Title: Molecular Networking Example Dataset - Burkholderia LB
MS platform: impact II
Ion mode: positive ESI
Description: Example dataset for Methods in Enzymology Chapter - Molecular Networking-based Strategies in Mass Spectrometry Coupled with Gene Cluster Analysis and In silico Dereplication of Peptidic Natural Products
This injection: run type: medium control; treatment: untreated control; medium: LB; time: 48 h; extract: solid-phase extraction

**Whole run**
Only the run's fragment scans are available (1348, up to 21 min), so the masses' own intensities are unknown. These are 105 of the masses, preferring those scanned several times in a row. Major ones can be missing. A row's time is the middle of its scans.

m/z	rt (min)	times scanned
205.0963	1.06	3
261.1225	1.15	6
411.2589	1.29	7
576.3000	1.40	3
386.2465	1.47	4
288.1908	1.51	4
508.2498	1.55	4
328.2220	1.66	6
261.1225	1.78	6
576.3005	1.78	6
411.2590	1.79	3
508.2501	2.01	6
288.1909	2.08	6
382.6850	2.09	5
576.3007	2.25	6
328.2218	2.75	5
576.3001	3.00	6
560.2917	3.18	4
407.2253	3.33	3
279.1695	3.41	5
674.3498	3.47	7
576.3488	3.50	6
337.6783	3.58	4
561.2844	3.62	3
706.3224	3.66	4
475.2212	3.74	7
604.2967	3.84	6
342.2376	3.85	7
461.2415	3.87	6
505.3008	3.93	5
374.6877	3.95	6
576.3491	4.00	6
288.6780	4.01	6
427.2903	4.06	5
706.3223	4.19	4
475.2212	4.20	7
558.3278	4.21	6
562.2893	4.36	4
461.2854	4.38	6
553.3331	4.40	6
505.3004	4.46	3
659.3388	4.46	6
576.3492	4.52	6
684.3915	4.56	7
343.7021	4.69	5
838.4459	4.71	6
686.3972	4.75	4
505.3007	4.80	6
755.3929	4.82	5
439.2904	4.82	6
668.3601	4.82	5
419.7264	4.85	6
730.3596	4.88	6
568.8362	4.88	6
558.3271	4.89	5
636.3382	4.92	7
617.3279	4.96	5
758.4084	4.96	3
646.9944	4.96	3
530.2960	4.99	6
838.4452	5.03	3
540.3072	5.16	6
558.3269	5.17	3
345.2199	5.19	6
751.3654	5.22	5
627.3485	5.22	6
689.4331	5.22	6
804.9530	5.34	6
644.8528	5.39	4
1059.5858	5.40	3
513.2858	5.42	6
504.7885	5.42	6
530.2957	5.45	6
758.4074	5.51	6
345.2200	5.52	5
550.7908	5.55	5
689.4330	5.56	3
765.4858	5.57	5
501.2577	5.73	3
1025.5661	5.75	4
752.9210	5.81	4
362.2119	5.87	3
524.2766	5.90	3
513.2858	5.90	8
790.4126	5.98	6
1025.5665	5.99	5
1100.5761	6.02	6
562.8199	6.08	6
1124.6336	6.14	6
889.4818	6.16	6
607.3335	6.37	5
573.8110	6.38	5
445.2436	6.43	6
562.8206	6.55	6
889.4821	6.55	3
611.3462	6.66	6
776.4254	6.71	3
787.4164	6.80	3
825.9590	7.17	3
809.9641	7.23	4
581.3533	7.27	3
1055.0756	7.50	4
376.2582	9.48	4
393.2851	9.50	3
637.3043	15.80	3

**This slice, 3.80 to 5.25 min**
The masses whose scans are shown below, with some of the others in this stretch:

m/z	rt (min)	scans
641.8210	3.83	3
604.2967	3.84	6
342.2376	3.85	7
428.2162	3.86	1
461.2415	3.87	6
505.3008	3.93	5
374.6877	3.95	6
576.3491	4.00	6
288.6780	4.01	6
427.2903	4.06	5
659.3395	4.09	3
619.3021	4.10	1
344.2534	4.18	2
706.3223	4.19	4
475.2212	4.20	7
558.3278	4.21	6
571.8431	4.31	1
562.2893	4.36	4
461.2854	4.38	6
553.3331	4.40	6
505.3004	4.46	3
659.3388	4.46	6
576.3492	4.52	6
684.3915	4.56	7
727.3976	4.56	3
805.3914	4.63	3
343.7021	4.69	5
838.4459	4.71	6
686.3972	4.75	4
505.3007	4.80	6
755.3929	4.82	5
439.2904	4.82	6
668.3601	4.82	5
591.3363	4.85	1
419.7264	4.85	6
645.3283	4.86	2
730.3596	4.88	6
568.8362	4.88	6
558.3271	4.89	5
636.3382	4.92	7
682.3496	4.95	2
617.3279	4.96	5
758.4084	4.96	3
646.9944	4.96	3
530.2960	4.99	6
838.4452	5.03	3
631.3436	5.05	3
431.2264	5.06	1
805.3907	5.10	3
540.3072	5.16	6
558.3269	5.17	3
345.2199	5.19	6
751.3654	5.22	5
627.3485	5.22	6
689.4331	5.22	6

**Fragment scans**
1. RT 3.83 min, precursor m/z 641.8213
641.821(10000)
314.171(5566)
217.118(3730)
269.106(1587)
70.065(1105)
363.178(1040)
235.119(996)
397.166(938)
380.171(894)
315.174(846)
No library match. No formula scored well. By mass alone: 70.065 C4H8N+.

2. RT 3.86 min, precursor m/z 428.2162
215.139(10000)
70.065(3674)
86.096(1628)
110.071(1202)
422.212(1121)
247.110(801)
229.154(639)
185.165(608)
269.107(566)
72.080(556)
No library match. Formula candidates: C23H30N3O5+ 0.74. The first would be C23H29N3O5 as [M+H]+. If C23H30N3O5+: fragments: 229.154 C11H21N2O3+, 215.139 C10H19N2O3+, 185.165 C10H21N2O+, 110.071 C5H8N3+, 86.096 C5H12N+, 72.080 C4H10N+, 70.065 C4H8N+.

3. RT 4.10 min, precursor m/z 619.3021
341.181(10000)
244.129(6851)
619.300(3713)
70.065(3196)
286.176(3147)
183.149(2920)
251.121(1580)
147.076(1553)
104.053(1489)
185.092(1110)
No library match. No formula scored well. By mass alone: 147.076 C5H11N2O3+, 70.065 C4H8N+.

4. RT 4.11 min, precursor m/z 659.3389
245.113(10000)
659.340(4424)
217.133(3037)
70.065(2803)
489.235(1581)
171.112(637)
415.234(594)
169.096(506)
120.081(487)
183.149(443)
Likely CC(NC(=O)C(N)C(C)C)C(=O)N1CCCC1C(=O)NC(Cc1ccccc1)C(=O)N1CCCC1C(=O)NC(CCC(=O)O)C(=O)O or a close isomer (C32H46N6O9, [M+H]+). Likely class: Carboxylic acids and derivatives.
Fragment ions:
  659.340: C32H47N6O9+ precursor
  217.133: C13H17N2O+
  171.112: C8H15N2O2+
  169.096: C8H13N2O2+
  120.081: C8H10N+
  70.065: C4H8N+

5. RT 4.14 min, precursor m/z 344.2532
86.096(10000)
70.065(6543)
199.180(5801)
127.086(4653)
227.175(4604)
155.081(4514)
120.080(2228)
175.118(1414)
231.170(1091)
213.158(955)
Tentatively Leu-Ile-Val, CCC(C)C(NC(=O)C(N)CC(C)C)C(=O)NC(C(=O)O)C(C)C or a related isomer (C17H33N3O4, [M+H]+).
Fragment ions:
  231.170: C11H23N2O3+
  227.175: C12H23N2O2+
  199.180: C11H23N2O+
  155.081: C7H11N2O2+
  127.086: C6H11N2O+
  120.080: C8H10N+
  86.096: C5H12N+
  70.065: C4H8N+

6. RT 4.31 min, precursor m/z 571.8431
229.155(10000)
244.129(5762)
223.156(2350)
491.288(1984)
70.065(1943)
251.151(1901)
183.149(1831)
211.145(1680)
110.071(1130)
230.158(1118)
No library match. No formula scored well. By mass alone: 70.065 C4H8N+.

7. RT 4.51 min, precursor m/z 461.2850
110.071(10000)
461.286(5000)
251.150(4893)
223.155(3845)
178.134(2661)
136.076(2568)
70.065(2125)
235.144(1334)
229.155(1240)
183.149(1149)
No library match. Formula candidates: C23H37N6O4+ 0.15. By mass alone: 136.076 C8H10NO+, 110.071 C5H8N3+, 70.065 C4H8N+.

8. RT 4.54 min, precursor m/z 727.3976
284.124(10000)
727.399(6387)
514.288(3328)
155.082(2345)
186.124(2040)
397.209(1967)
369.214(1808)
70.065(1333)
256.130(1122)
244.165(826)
Ion formula probably C32H55N8O11+.
Fragment ions:
  727.399: C32H55N8O11+ precursor
  244.165: C11H22N3O3+
  186.124: C8H16N3O2+
  155.082: C7H11N2O2+
  70.065: C4H8N+

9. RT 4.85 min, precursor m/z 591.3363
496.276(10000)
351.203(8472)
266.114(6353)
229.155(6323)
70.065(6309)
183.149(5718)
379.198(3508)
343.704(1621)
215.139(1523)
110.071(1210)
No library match. No formula scored well. By mass alone: 110.071 C5H8N3+, 70.065 C4H8N+.

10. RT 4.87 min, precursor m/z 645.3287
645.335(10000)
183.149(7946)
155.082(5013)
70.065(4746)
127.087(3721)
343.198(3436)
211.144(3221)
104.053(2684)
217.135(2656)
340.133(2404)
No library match. No formula scored well. By mass alone: 155.082 C7H11N2O2+, 127.087 C6H11N2O+, 70.065 C4H8N+.

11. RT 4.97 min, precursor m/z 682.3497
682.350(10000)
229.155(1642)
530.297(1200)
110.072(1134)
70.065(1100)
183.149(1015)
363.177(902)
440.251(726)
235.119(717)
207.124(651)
Ion C38H45FN7O4+; neutral C38H44FN7O4, RDBE 20; structure open.
Fragment ions:
  682.350: C38H45FN7O4+ precursor
  530.297: C36H37FN3+
  363.177: C16H23N6O4+
  229.155: C11H21N2O3+
  70.065: C4H8N+

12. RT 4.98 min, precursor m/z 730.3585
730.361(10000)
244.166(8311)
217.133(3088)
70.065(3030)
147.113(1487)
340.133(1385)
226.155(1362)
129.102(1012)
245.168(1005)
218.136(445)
C35H52N7O8S+; most likely C35H51N7O8S as [M+H]+. No structure assigned. Likely class: Carboxylic acids and derivatives.
Fragment ions:
  730.361: C35H52N7O8S+ precursor
  244.166: C11H22N3O3+
  226.155: C11H20N3O2+
  217.133: C13H17N2O+
  147.113: C6H15N2O2+
  129.102: C6H13N2O+
  70.065: C4H8N+

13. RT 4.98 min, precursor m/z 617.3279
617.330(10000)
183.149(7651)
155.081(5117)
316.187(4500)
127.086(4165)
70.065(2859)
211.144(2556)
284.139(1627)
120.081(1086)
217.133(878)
C30H45N6O8+; most likely C30H44N6O8 as [M+H]+. No structure assigned. Likely class: Polypeptides.
Possible structures for C30H44N6O8 [M+H]+ (probability):
  CC(C)CC(NC(=O)C1CCCN1C(=O)C(Cc1ccccc1)NC(=O)C1CCCN1C(=O)CN)C(=O)NC(CO)C(=O)O (in silico) 0.08
  CCC(C)C(NC(=O)C1CCCN1C(=O)C(Cc1ccccc1)NC(=O)C1CCCN1C(=O)CN)C(=O)NC(CO)C(=O)O (in silico) 0.08
  not listed 0.84
Fragment ions:
  617.330: C30H45N6O8+ precursor
  316.187: C14H26N3O5+
  284.139: C16H18N3O2+
  217.133: C13H17N2O+
  211.144: C11H19N2O2+
  155.081: C7H11N2O2+
  127.086: C6H11N2O+
  120.081: C8H10N+
  70.065: C4H8N+

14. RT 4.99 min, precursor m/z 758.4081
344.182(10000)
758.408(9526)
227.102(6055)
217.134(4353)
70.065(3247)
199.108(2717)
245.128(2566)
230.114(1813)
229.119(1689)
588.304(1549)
C37H56N7O10+; most likely C37H55N7O10 as [M+H]+. No structure assigned. Likely class: Carboxylic acids and derivatives.
Possible structures for C37H55N7O10 [M+H]+ (probability):
  CC(NC(=O)C(N)C(C)C)C(=O)N1CCCC1C(=O)NC(Cc1ccccc1)C(=O)N1CCCC1C(=O)NC(CCC(=O)O)C(=O)NC(C(=O)O)C(C)C (in silico) 0.19
  not listed 0.81
Fragment ions:
  758.408: C37H56N7O10+ precursor
  245.128: C14H17N2O2+
  230.114: C10H12N7+
  227.102: C10H15N2O4+
  217.134: C13H17N2O+
  199.108: C9H15N2O3+
  70.065: C4H8N+

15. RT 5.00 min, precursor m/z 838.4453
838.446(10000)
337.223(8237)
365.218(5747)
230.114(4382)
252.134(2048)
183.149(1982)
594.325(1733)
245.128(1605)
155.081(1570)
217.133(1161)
C41H60N9O10+; most likely C41H59N9O10 as [M+H]+. No structure assigned. Likely class: Peptidomimetics.
Possible structures for C41H59N9O10 [M+H]+ (probability):
  CCC(C)C(NC(=O)C1CCCN1C(=O)CNC(=O)C1CCCN1C(=O)C(Cc1ccccc1)NC(=O)C1CCCN1)C(=O)N1CCCC1C(=O)NC(CC(N)=O)C(=O)O 0.52
  CC(C)CC(NC(=O)C1CCCN1C(=O)CNC(=O)C1CCCN1C(=O)C(Cc1ccccc1)NC(=O)C1CCCN1)C(=O)N1CCCC1C(=O)NC(CC(N)=O)C(=O)O (in silico) 0.05
  not listed 0.43
Fragment ions:
  838.446: C41H60N9O10+ precursor
  337.223: C17H29N4O3+
  252.134: C12H18N3O3+
  245.128: C14H17N2O2+
  217.133: C13H17N2O+
  155.081: C7H11N2O2+

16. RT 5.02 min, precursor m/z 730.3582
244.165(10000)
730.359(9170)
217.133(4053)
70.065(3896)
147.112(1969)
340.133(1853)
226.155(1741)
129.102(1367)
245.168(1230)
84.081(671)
C35H52N7O8S+; most likely C35H51N7O8S as [M+H]+. No structure assigned. Likely class: Carboxylic acids and derivatives.
Fragment ions:
  730.359: C35H52N7O8S+ precursor
  244.165: C11H22N3O3+
  226.155: C11H20N3O2+
  217.133: C13H17N2O+
  147.112: C6H15N2O2+
  129.102: C6H13N2O+
  84.081: C5H10N+
  70.065: C4H8N+

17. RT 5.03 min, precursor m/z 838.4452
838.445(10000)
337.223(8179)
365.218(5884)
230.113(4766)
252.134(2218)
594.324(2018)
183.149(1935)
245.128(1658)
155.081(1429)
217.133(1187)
C41H60N9O10+; most likely C41H59N9O10 as [M+H]+. No structure assigned. Likely class: Peptidomimetics.
Possible structures for C41H59N9O10 [M+H]+ (probability):
  CCC(C)C(NC(=O)C1CCCN1C(=O)CNC(=O)C1CCCN1C(=O)C(Cc1ccccc1)NC(=O)C1CCCN1)C(=O)N1CCCC1C(=O)NC(CC(N)=O)C(=O)O 0.52
  CC(C)CC(NC(=O)C1CCCN1C(=O)CNC(=O)C1CCCN1C(=O)C(Cc1ccccc1)NC(=O)C1CCCN1)C(=O)N1CCCC1C(=O)NC(CC(N)=O)C(=O)O (in silico) 0.05
  not listed 0.43
Fragment ions:
  838.445: C41H60N9O10+ precursor
  252.134: C12H18N3O3+
  245.128: C14H17N2O2+
  230.113: C9H16N3O4+
  217.133: C13H17N2O+
  155.081: C7H11N2O2+

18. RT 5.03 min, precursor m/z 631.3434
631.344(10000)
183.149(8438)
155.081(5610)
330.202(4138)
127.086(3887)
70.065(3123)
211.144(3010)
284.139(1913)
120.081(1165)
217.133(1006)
C31H47N6O8+; most likely C31H46N6O8 as [M+H]+. No structure assigned. Likely class: Polypeptides.
Fragment ions:
  631.344: C31H47N6O8+ precursor
  330.202: C15H28N3O5+
  284.139: C16H18N3O2+
  217.133: C13H17N2O+
  211.144: C11H19N2O2+
  155.081: C7H11N2O2+
  127.086: C6H11N2O+
  120.081: C8H10N+
  70.065: C4H8N+

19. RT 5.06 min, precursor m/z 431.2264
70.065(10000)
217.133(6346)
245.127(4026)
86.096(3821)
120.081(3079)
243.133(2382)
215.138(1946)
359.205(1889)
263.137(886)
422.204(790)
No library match. No formula scored well. By mass alone: 120.081 C8H10N+, 86.096 C5H12N+, 70.065 C4H8N+.

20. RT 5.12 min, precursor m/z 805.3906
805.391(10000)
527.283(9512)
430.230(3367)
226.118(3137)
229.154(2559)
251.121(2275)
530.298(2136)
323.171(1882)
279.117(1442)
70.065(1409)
Ion formula probably C37H57N8O10S+.
Possible structures for C37H56N8O10S [M+H]+ (probability):
  CSCCC(N)C(=O)NC(Cc1ccccc1)C(=O)N1CCCC1C(=O)N1CCCC1C(=O)NC(CCC(N)=O)C(=O)NC(CO)C(=O)NC(C(=O)O)C(C)C (in silico) 0.15
  not listed 0.85
Fragment ions:
  805.391: C37H57N8O10S+ precursor
  229.154: C11H21N2O3+
  226.118: C10H16N3O3+
  70.065: C4H8N+

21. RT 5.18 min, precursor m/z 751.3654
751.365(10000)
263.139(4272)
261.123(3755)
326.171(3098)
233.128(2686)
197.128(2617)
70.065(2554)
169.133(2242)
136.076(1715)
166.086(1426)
Likely CC(C)C(NC(=O)C1CCCN1C(=O)C(N)Cc1ccc(O)cc1)C(=O)NC(CCC(=O)O)C(=O)N1CCCC1C(=O)NC(Cc1ccccc1)C(=O)O or a close isomer (C38H50N6O10, [M+H]+).
Fragment ions:
  751.365: C38H51N6O10+ precursor
  326.171: C15H24N3O5+
  263.139: C14H19N2O3+
  261.123: C14H17N2O3+
  233.128: C13H17N2O2+
  197.128: C10H17N2O2+
  169.133: C9H17N2O+
  166.086: C9H12NO2+
  136.076: C8H10NO+
  70.065: C4H8N+

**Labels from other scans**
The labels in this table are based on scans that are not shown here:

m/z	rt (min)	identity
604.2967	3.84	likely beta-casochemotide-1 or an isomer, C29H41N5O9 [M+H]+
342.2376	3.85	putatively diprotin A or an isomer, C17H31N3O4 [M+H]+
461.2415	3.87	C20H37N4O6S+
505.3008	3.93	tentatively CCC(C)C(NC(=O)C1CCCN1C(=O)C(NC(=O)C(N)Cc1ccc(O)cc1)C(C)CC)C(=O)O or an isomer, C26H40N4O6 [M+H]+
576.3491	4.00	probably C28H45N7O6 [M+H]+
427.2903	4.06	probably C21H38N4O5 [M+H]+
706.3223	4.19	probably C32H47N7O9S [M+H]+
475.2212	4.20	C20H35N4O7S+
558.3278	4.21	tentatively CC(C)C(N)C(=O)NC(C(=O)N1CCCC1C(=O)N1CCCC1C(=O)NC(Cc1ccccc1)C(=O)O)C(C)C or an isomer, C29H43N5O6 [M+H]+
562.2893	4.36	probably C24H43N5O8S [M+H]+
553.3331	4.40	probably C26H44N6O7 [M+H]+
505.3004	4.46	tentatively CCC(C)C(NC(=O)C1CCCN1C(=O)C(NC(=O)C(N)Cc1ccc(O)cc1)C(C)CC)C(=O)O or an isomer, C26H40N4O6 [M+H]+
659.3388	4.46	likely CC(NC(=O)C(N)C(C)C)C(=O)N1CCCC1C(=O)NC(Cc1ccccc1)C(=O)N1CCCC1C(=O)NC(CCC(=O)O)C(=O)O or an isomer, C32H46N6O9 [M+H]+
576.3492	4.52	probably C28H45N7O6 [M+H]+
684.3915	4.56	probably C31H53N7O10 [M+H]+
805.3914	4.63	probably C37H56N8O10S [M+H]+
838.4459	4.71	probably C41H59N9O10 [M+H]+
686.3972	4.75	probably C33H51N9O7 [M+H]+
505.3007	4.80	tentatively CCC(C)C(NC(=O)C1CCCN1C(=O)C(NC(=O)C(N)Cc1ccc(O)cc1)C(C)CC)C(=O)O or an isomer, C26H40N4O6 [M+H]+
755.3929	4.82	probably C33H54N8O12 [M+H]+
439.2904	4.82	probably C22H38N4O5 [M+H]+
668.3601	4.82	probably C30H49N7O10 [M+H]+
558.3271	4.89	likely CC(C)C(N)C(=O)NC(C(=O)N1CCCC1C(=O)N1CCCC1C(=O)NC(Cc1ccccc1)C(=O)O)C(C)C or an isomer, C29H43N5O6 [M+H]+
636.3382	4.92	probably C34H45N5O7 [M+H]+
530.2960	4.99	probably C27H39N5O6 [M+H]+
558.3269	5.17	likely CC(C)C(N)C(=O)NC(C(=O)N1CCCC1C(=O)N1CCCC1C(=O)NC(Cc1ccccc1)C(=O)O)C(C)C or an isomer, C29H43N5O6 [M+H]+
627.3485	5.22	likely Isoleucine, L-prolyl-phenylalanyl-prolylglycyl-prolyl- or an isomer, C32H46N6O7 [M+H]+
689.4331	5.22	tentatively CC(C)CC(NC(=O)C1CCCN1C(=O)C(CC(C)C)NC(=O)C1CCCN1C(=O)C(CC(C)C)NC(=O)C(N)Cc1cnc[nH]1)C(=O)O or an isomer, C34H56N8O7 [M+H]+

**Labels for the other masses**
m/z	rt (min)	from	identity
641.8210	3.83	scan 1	unknown
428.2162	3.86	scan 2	unknown
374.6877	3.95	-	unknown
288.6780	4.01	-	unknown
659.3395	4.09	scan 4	likely CC(NC(=O)C(N)C(C)C)C(=O)N1CCCC1C(=O)NC(Cc1ccccc1)C(=O)N1CCCC1C(=O)NC(CCC(=O)O)C(=O)O or an isomer, C32H46N6O9 [M+H]+
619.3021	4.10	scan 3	unknown
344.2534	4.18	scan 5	tentatively Leu-Ile-Val or an isomer, C17H33N3O4 [M+H]+
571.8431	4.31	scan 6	unknown
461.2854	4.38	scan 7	unknown
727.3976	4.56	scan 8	tentatively C32H55N8O11+
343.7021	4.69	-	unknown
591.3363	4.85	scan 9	unknown
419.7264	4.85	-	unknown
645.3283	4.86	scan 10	unknown
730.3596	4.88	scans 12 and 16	probably C35H51N7O8S [M+H]+
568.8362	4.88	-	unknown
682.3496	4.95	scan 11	C38H45FN7O4+
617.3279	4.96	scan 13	probably C30H44N6O8 [M+H]+
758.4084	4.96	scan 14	probably C37H55N7O10 [M+H]+
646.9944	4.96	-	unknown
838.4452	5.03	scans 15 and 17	probably C41H59N9O10 [M+H]+
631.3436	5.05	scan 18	probably C31H46N6O8 [M+H]+
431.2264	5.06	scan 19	unknown
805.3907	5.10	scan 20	tentatively C37H57N8O10S+
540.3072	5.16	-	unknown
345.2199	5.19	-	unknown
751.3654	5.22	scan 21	likely CC(C)C(NC(=O)C1CCCN1C(=O)C(N)Cc1ccc(O)cc1)C(=O)NC(CCC(=O)O)C(=O)N1CCCC1C(=O)NC(Cc1ccccc1)C(=O)O or an isomer, C38H50N6O10 [M+H]+